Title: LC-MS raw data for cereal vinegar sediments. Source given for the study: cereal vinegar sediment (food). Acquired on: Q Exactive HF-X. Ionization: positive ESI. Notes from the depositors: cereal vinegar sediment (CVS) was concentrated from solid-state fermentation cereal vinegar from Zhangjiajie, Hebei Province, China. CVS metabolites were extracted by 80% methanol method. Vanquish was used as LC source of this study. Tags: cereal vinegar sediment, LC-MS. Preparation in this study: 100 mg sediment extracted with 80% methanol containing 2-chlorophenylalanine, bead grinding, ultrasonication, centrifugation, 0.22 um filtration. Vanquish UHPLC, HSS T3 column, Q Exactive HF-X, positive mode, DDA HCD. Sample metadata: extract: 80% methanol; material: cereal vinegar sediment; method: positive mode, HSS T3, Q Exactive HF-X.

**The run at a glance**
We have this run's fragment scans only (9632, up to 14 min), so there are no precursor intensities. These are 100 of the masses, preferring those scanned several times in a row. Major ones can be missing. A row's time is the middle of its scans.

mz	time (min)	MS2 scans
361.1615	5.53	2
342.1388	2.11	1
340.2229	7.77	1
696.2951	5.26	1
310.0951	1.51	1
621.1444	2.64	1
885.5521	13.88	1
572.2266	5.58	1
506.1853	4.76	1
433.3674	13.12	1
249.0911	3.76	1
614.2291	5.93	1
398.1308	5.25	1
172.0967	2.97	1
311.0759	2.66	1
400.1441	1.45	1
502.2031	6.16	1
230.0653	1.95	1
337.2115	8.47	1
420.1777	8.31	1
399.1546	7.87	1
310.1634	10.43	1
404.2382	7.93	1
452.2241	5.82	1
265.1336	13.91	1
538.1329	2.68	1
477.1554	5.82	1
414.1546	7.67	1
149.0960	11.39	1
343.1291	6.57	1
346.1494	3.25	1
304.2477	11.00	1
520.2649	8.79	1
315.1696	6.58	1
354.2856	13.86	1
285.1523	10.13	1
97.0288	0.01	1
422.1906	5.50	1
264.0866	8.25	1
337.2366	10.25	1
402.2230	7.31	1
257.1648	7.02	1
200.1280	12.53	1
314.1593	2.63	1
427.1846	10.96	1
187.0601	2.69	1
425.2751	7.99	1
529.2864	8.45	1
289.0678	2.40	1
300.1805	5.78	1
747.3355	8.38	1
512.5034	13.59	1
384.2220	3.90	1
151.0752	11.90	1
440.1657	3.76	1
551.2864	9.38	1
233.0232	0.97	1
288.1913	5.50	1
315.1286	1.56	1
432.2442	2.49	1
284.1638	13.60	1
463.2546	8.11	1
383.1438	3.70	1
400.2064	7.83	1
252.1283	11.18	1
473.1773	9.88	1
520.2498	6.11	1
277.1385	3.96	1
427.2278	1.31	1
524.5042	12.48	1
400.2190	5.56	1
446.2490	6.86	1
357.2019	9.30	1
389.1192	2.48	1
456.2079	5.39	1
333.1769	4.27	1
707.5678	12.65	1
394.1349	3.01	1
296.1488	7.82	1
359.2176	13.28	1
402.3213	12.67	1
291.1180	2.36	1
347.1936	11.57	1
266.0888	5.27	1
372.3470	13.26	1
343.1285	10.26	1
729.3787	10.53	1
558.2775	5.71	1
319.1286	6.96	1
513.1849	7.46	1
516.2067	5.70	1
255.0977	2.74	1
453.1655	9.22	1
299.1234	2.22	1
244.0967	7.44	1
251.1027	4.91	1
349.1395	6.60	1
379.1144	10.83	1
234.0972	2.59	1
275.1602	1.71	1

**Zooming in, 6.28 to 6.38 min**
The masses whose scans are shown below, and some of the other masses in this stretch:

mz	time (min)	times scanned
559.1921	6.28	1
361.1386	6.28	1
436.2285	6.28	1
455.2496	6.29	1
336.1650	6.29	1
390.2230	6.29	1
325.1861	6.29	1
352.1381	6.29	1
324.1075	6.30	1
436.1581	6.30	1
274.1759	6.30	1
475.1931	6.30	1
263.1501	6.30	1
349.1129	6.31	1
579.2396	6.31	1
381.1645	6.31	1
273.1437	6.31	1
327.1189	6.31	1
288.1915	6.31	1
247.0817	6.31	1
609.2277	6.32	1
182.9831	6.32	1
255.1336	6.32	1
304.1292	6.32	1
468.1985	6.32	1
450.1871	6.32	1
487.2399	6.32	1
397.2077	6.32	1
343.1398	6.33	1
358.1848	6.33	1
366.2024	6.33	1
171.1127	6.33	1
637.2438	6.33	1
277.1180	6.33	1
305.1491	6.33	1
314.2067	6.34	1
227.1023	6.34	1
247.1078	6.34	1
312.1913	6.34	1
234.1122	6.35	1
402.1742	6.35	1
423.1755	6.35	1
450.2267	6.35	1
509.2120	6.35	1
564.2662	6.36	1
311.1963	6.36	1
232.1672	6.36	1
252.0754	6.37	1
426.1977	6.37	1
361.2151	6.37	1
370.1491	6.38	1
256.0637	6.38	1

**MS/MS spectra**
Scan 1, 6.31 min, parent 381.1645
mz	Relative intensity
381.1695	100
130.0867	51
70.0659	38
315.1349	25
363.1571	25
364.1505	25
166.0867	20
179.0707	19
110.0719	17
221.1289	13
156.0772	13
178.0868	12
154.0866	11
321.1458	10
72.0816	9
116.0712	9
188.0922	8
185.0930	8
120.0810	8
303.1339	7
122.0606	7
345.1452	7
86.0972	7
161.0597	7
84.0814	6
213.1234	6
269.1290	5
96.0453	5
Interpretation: Ion formula probably C18H25N2O7+.
Peak formulas, by exact mass: m/z 70.0659 C4H8N+; m/z 72.0816 C4H10N+; m/z 84.0814 C5H10N+; m/z 86.0972 C5H12N+; m/z 96.0453 C5H6NO+; m/z 116.0712 C5H10NO2+; m/z 120.0810 C8H10N+; m/z 122.0606 C7H8NO+; m/z 130.0867 C6H12NO2+; m/z 154.0866 C8H12NO2+; m/z 161.0597 C10H9O2+; m/z 166.0867 C9H12NO2+; m/z 178.0868 C10H12NO2+; m/z 179.0707 C10H11O3+; m/z 185.0930 C8H13N2O3+; m/z 188.0922 C8H14NO4+; m/z 213.1234 C10H17N2O3+; m/z 221.1289 C12H17N2O2+; m/z 269.1290 C16H17N2O2+; m/z 315.1349 C17H19N2O4+; m/z 321.1458 C16H21N2O5+ (loss of C2H4O2); m/z 345.1452 C18H21N2O5+ (loss of 2 H2O); m/z 363.1571 C18H23N2O6+ (loss of H2O); m/z 381.1695 C18H25N2O7+ precursor

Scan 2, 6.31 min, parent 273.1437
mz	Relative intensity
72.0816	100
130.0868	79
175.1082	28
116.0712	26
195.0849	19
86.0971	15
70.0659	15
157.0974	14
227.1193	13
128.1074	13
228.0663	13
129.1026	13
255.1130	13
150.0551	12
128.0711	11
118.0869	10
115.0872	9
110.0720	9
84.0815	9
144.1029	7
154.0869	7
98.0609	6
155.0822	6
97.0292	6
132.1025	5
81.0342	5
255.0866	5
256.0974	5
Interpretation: Ion formula probably C12H21N2O5+.
Peak formulas, by exact mass: m/z 70.0659 C4H8N+; m/z 72.0816 C4H10N+; m/z 81.0342 C5H5O+; m/z 84.0815 C5H10N+; m/z 86.0971 C5H12N+; m/z 97.0292 C5H5O2+; m/z 98.0609 C5H8NO+; m/z 115.0872 C5H11N2O+; m/z 116.0712 C5H10NO2+; m/z 118.0869 C5H12NO2+; m/z 128.0711 C6H10NO2+; m/z 128.1074 C7H14NO+; m/z 129.1026 C6H13N2O+; m/z 130.0868 C6H12NO2+; m/z 132.1025 C6H14NO2+; m/z 144.1029 C7H14NO2+; m/z 150.0551 C8H8NO2+; m/z 154.0869 C8H12NO2+; m/z 155.0822 C7H11N2O2+; m/z 157.0974 C7H13N2O2+; m/z 175.1082 C7H15N2O3+ (loss of C5H6O2)

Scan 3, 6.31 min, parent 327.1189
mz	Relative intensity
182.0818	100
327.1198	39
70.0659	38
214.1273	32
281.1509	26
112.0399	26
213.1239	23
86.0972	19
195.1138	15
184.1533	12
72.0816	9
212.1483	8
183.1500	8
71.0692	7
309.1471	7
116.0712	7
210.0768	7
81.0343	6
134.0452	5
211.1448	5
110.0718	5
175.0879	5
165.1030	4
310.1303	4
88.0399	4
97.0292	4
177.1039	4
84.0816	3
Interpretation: Small ions: 116.0712 C5H10NO2+, 112.0399 C5H6NO2+, 86.0972 C5H12N+, 81.0343 C5H5O+, 72.0816 C4H10N+, 70.0659 C4H8N+. Commonly read as 86.0972 (leucine or isoleucine immonium), 70.0659 (proline immonium), though other structures fit.

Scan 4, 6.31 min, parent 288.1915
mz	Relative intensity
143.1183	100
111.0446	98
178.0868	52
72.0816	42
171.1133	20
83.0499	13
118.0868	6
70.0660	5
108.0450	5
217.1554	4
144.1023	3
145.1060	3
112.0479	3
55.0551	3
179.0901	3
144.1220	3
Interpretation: Ion formula probably C13H26N3O4+.
Peak formulas, by exact mass: m/z 70.0660 C4H8N+; m/z 72.0816 C4H10N+; m/z 83.0499 C5H7O+; m/z 108.0450 C6H6NO+; m/z 111.0446 C6H7O2+; m/z 118.0868 C5H12NO2+; m/z 143.1183 C7H15N2O+; m/z 171.1133 C8H15N2O2+; m/z 178.0868 C10H12NO2+; m/z 217.1554 C10H21N2O3+ (loss of C3H5NO)

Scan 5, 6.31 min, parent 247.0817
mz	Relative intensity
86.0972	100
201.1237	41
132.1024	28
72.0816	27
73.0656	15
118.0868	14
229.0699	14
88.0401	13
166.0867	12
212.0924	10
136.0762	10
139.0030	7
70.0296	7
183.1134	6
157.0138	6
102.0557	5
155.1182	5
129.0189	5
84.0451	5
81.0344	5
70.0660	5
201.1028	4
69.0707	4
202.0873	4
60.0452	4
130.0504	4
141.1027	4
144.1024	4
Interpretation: Small ions: 157.0138 C6H5O5+, 136.0762 C8H10NO+, 129.0189 C5H5O4+, 102.0557 C4H8NO2+, 88.0401 C3H6NO2+, 84.0451 C4H6NO+, 73.0656 C4H9O+, 72.0816 C4H10N+, 70.0296 C3H4NO+.

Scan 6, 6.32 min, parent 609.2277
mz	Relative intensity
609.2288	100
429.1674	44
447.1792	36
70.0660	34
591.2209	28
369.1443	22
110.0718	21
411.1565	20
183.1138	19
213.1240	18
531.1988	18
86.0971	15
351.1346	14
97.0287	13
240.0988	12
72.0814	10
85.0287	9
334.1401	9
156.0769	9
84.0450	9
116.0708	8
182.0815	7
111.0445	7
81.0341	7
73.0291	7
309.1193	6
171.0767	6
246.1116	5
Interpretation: Losses from the precursor: H2O to 591.2209, C6H12O6 to 429.1674. Small ions: 171.0767 C7H11N2O3+, 116.0708 C5H10NO2+, 111.0445 C6H7O2+, 110.0718 C5H8N3+, 97.0287 C5H5O2+, 86.0971 C5H12N+, 85.0287 C4H5O2+, 84.0450 C4H6NO+, 81.0341 C5H5O+, 73.0291 C3H5O2+, 72.0814 C4H10N+. Commonly read as 110.0718 (histidine immonium), 86.0971 (leucine or isoleucine immonium), 84.0450 (glutamate or glutamine fragment), though other structures fit.

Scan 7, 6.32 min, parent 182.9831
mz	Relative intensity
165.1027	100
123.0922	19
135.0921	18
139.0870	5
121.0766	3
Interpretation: No confident match or formula.

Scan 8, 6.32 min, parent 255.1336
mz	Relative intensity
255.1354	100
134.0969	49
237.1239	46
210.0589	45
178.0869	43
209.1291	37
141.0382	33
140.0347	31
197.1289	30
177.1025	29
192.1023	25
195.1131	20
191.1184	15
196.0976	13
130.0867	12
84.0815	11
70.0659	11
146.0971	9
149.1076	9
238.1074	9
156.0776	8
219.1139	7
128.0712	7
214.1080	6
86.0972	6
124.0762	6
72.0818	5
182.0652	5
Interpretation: Ion C12H19N2O4+, likely [M+H]+ of C12H18N2O4; structure open.
Peak formulas, by exact mass: m/z 70.0659 C4H8N+; m/z 72.0818 C4H10N+; m/z 84.0815 C5H10N+; m/z 86.0972 C5H12N+; m/z 124.0762 C7H10NO+; m/z 128.0712 C6H10NO2+; m/z 130.0867 C6H12NO2+; m/z 134.0969 C9H12N+; m/z 140.0347 C6H6NO3+; m/z 146.0971 C10H12N+; m/z 149.1076 C9H13N2+; m/z 177.1025 C10H13N2O+ (loss of C2H6O3); m/z 178.0869 C10H12NO2+ (loss of C2H7NO2); m/z 191.1184 C11H15N2O+ (loss of CH2O2 + H2O); m/z 192.1023 C11H14NO2+ (loss of CH5NO2); m/z 195.1131 C10H15N2O2+ (loss of C2H4O2); m/z 196.0976 C10H14NO3+ (loss of C2H5NO); m/z 197.1289 C10H17N2O2+ (loss of C2H2O2); m/z 209.1291 C11H17N2O2+ (loss of CH2O2); m/z 214.1080 C10H16NO4+ (loss of C2H3N); m/z 219.1139 C12H15N2O2+ (loss of 2 H2O); m/z 237.1239 C12H17N2O3+ (loss of H2O); m/z 255.1354 C12H19N2O4+ precursor

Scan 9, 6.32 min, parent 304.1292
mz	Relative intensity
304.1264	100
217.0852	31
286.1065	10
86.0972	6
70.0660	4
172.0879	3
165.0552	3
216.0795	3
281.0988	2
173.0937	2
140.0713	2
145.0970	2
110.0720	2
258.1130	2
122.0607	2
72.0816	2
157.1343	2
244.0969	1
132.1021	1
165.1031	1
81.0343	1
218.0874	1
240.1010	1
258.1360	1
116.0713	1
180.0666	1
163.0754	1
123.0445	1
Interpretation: Small ions: 172.0879 C10H10N3+, 140.0713 C7H10NO2+, 122.0607 C7H8NO+, 110.0720 C5H8N3+, 86.0972 C5H12N+, 72.0816 C4H10N+, 70.0660 C4H8N+. Commonly read as 86.0972 (leucine or isoleucine immonium), though other structures fit.

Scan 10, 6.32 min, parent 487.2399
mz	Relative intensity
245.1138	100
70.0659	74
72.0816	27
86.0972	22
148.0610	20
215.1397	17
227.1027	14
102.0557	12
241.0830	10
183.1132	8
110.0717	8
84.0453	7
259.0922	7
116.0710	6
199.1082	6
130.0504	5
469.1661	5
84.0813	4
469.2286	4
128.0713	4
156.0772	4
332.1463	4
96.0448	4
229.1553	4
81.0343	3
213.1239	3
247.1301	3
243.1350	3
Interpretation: Ion C21H35N4O9+, likely [M+H]+ of C21H34N4O9; structure open.
Possible structures for C21H34N4O9 [M+H]+ (probability): CC(C)CC(N)C(=O)NC(CCC(=O)O)C(=O)N1CCCC1C(=O)NC(CCC(=O)O)C(=O)O (in silico) 7%; CCC(C)C(N)C(=O)NC(CCC(=O)O)C(=O)N1CCCC1C(=O)NC(CCC(=O)O)C(=O)O (in silico) 5%; none of these 88%
Peak formulas, by exact mass: m/z 70.0659 C4H8N+; m/z 72.0816 C4H10N+; m/z 84.0453 C4H6NO+; m/z 84.0813 C5H10N+; m/z 86.0972 C5H12N+; m/z 102.0557 C4H8NO2+; m/z 110.0717 C5H8N3+; m/z 116.0710 C5H10NO2+; m/z 128.0713 C6H10NO2+; m/z 130.0504 C5H8NO3+; m/z 148.0610 C5H10NO4+; m/z 156.0772 C6H10N3O2+; m/z 183.1132 C9H15N2O2+; m/z 199.1082 C9H15N2O3+; m/z 215.1397 C10H19N2O3+; m/z 227.1027 C10H15N2O4+; m/z 241.0830 C10H13N2O5+; m/z 245.1138 C10H17N2O5+; m/z 332.1463 C13H22N3O7+

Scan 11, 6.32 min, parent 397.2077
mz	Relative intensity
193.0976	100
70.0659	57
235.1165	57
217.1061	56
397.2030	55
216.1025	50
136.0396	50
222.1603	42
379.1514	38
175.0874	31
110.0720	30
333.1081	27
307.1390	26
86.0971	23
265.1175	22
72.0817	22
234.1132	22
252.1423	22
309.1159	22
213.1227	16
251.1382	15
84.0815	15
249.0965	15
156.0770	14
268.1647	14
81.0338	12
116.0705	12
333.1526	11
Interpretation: Composition C18H29N4O6+; not identified further. Another ion of the same compound would help confirm this.
Peak formulas, by exact mass: m/z 70.0659 C4H8N+; m/z 72.0817 C4H10N+; m/z 81.0338 C5H5O+; m/z 84.0815 C5H10N+; m/z 86.0971 C5H12N+; m/z 110.0720 C5H8N3+; m/z 116.0705 C5H10NO2+; m/z 136.0396 C7H6NO2+; m/z 156.0770 C6H10N3O2+; m/z 175.0874 C10H11N2O+; m/z 193.0976 C10H13N2O2+; m/z 216.1025 C13H14NO2+; m/z 222.1603 C12H20N3O+; m/z 234.1132 C13H16NO3+

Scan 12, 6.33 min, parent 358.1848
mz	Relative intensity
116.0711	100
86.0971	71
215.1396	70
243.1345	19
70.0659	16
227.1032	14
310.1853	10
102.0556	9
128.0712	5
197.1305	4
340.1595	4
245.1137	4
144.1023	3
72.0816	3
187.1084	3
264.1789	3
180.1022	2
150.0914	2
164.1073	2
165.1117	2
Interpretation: Small ions: 116.0711 C5H10NO2+, 102.0556 C4H8NO2+, 86.0971 C5H12N+, 70.0659 C4H8N+. Commonly read as 86.0971 (leucine or isoleucine immonium), 70.0659 (proline immonium), though other structures fit.

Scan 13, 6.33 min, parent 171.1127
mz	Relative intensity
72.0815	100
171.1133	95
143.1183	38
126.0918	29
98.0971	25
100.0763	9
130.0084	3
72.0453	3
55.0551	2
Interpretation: Composition C8H15N2O2+; not identified further.
Peak formulas, by exact mass: m/z 72.0815 C4H10N+ (loss of C4H5NO2); m/z 98.0971 C6H12N+ (loss of C2H3NO2); m/z 100.0763 C5H10NO+ (loss of C3H5NO); m/z 126.0918 C7H12NO+ (loss of CH3NO); m/z 143.1183 C7H15N2O+ (loss of CO); m/z 171.1133 C8H15N2O2+ precursor

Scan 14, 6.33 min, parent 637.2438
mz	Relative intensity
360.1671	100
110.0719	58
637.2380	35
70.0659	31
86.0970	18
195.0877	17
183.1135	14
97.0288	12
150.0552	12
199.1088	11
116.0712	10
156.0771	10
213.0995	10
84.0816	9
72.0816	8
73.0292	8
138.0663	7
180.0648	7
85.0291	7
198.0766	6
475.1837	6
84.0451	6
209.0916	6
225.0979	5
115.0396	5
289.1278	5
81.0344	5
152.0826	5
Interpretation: Small ions: 156.0771 C6H10N3O2+, 152.0826 C7H10N3O+, 150.0552 C8H8NO2+, 138.0663 C6H8N3O+, 116.0712 C5H10NO2+, 115.0396 C5H7O3+, 110.0719 C5H8N3+, 97.0288 C5H5O2+, 86.0970 C5H12N+, 85.0291 C4H5O2+, 84.0816 C5H10N+, 84.0451 C4H6NO+, 73.0292 C3H5O2+, 72.0816 C4H10N+, 70.0659 C4H8N+. Commonly read as 110.0719 (histidine immonium), 86.0970 (leucine or isoleucine immonium), 70.0659 (proline immonium), though other structures fit.

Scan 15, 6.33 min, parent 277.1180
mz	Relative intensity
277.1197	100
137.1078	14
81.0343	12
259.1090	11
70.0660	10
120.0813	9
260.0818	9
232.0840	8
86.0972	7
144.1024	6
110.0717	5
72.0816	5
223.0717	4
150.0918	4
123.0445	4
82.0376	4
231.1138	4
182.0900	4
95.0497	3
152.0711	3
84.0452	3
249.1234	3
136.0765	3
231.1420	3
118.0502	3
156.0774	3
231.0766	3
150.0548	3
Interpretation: Composition C14H17N2O4+; not identified further. Another ion of the same compound would help confirm this.
Peak formulas, by exact mass: m/z 70.0660 C4H8N+; m/z 72.0816 C4H10N+; m/z 81.0343 C5H5O+; m/z 84.0452 C4H6NO+; m/z 86.0972 C5H12N+; m/z 95.0497 C6H7O+; m/z 118.0502 C4H8NO3+; m/z 120.0813 C8H10N+; m/z 123.0445 C7H7O2+; m/z 136.0765 C8H10NO+; m/z 137.1078 C8H13N2+; m/z 150.0548 C8H8NO2+; m/z 150.0918 C9H12NO+; m/z 152.0711 C8H10NO2+; m/z 223.0717 C10H11N2O4+ (loss of C4H6); m/z 231.0766 C12H11N2O3+ (loss of C2H6O); m/z 231.1138 C13H15N2O2+ (loss of CH2O2); m/z 259.1090 C14H15N2O3+ (loss of H2O); m/z 277.1197 C14H17N2O4+ precursor

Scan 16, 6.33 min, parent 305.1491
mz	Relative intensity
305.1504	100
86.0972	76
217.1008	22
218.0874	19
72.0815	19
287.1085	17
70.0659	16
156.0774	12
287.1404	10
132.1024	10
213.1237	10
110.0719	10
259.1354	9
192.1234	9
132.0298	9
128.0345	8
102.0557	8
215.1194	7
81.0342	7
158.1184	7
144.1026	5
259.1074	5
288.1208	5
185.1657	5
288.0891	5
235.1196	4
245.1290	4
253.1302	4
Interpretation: Ion formula probably C16H21N2O4+. Another ion of the same compound would help confirm this.
Peak formulas, by exact mass: m/z 70.0659 C4H8N+; m/z 72.0815 C4H10N+; m/z 81.0342 C5H5O+; m/z 86.0972 C5H12N+; m/z 102.0557 C4H8NO2+; m/z 128.0345 C5H6NO3+; m/z 132.0298 C4H6NO4+; m/z 132.1024 C6H14NO2+; m/z 144.1026 C7H14NO2+; m/z 158.1184 C8H16NO2+; m/z 213.1237 C10H17N2O3+ (loss of C6H4O); m/z 215.1194 C13H15N2O+ (loss of C3H6O3); m/z 245.1290 C14H17N2O2+ (loss of C2H4O2); m/z 287.1404 C16H19N2O3+ (loss of H2O); m/z 305.1504 C16H21N2O4+ precursor

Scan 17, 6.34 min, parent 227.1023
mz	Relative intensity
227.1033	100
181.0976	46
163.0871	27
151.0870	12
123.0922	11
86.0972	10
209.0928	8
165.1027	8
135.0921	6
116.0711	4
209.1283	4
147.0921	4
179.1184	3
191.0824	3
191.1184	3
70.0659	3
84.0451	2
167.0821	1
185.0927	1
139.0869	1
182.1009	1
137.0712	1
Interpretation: Composition C10H15N2O4+; not identified further.
Peak formulas, by exact mass: m/z 70.0659 C4H8N+; m/z 84.0451 C4H6NO+; m/z 86.0972 C5H12N+; m/z 116.0711 C5H10NO2+; m/z 123.0922 C7H11N2+; m/z 135.0921 C8H11N2+ (loss of C2H4O4); m/z 147.0921 C9H11N2+ (loss of CH4O4); m/z 151.0870 C8H11N2O+ (loss of C2H4O3); m/z 163.0871 C9H11N2O+ (loss of CH2O2 + H2O); m/z 165.1027 C9H13N2O+ (loss of CH2O3); m/z 181.0976 C9H13N2O2+ (loss of CH2O2); m/z 191.0824 C10H11N2O2+ (loss of 2 H2O); m/z 209.0928 C10H13N2O3+ (loss of H2O); m/z 227.1033 C10H15N2O4+ precursor

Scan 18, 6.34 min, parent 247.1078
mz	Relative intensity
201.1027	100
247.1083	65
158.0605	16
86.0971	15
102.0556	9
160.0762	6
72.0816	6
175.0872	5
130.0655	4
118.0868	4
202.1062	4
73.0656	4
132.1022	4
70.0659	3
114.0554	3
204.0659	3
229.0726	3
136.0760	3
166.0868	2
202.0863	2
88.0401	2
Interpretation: Ion C13H15N2O3+, likely [M+H]+ of C13H14N2O3; structure open. Likely class: Carboxylic acids and derivatives.
Peak formulas, by exact mass: m/z 72.0816 C4H10N+; m/z 102.0556 C4H8NO2+; m/z 130.0655 C9H8N+; m/z 158.0605 C10H8NO+ (loss of C3H7NO2); m/z 160.0762 C10H10NO+ (loss of C3H5NO2); m/z 175.0872 C10H11N2O+ (loss of C3H4O2); m/z 201.1027 C12H13N2O+ (loss of CH2O2); m/z 247.1083 C13H15N2O3+ precursor

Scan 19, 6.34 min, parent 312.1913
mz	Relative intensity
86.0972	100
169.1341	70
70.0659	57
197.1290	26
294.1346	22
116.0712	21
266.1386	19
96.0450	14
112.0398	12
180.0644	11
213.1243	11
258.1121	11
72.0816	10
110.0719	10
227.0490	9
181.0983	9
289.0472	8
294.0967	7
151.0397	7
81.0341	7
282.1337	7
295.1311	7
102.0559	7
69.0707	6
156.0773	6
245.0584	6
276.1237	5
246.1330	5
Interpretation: Ion C15H26N3O4+, likely [M+H]+ of C15H25N3O4; structure open.
Possible structures for C15H25N3O4 [M+H]+ (probability): Val-pro-pro, CC(C)C(N)C(=O)N1CCCC1C(=O)N1CCCC1C(=O)O 7%; Pro-Val-Pro, CC(C)C(NC(=O)C1CCCN1)C(=O)N1CCCC1C(=O)O 5%; none of these 88%
Peak formulas, by exact mass: m/z 69.0707 C5H9+; m/z 70.0659 C4H8N+; m/z 72.0816 C4H10N+; m/z 81.0341 C5H5O+; m/z 86.0972 C5H12N+; m/z 96.0450 C5H6NO+; m/z 102.0559 C4H8NO2+; m/z 110.0719 C5H8N3+; m/z 112.0398 C5H6NO2+; m/z 116.0712 C5H10NO2+; m/z 151.0397 C8H7O3+; m/z 156.0773 C6H10N3O2+; m/z 169.1341 C9H17N2O+; m/z 181.0983 C9H13N2O2+; m/z 197.1290 C10H17N2O2+; m/z 213.1243 C10H17N2O3+ (loss of C5H9NO)

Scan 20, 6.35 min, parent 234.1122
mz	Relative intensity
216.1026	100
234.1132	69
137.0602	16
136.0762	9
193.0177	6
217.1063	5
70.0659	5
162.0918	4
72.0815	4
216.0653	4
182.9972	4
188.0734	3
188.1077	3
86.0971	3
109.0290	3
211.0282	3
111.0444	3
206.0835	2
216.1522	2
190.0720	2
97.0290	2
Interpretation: Composition C13H16NO3+; not identified further.
Peak formulas, by exact mass: m/z 70.0659 C4H8N+; m/z 72.0815 C4H10N+; m/z 136.0762 C8H10NO+ (loss of C5H6O2); m/z 137.0602 C8H9O2+ (loss of C5H7NO); m/z 162.0918 C10H12NO+ (loss of C3H4O2); m/z 216.1026 C13H14NO2+ (loss of H2O); m/z 234.1132 C13H16NO3+ precursor

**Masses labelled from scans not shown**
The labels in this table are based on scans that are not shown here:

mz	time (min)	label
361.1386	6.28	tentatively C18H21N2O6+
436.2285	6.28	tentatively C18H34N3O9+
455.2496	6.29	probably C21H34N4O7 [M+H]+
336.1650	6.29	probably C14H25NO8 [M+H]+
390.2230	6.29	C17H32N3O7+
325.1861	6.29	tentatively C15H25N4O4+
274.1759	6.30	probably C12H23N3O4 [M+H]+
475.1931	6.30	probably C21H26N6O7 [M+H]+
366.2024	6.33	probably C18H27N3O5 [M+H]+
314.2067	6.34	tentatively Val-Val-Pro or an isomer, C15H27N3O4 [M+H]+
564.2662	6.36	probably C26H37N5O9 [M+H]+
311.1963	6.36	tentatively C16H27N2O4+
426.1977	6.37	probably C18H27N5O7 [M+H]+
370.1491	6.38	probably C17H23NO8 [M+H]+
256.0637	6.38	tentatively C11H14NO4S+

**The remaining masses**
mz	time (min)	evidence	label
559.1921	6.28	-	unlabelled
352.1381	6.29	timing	probably [M+H-H2O]+ of the molecule that gives 370.1491 (C17H23NO8)
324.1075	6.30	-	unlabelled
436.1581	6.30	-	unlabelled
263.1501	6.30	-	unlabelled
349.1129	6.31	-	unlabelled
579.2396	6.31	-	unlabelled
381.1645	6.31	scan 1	tentatively C18H25N2O7+
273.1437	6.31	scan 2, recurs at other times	tentatively C12H21N2O5+ (perhaps background, or a peak's tail)
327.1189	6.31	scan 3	unlabelled
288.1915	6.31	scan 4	tentatively C13H26N3O4+
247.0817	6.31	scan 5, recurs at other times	unlabelled (perhaps background, or a peak's tail)
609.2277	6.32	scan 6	unlabelled
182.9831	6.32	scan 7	unlabelled
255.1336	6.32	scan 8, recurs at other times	probably C12H18N2O4 [M+H]+ (perhaps background, or a peak's tail)
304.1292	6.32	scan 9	unlabelled
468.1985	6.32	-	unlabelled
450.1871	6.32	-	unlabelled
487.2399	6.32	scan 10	probably C21H34N4O9 [M+H]+
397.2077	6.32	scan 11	probably C18H29N4O6+
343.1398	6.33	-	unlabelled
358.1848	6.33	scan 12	unlabelled
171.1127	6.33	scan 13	C8H15N2O2+
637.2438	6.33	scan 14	unlabelled
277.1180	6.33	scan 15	probably C14H17N2O4+
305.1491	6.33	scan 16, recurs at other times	tentatively C16H21N2O4+ (perhaps background, or a peak's tail)
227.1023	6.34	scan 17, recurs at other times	C10H15N2O4+ (perhaps background, or a peak's tail)
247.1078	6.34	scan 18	probably C13H14N2O3 [M+H]+
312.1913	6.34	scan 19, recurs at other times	probably C15H25N3O4 [M+H]+ (perhaps background, or a peak's tail)
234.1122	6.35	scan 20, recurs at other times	C13H16NO3+ (perhaps background, or a peak's tail)
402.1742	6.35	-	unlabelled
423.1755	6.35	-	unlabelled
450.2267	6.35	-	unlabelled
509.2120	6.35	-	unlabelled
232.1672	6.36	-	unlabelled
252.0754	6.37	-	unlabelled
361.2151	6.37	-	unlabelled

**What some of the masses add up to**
- At 6.38 min, 2 masses probably come from one molecule, C17H23NO8: 370.1491 [M+H]+ and 352.1381 [M+H-H2O]+.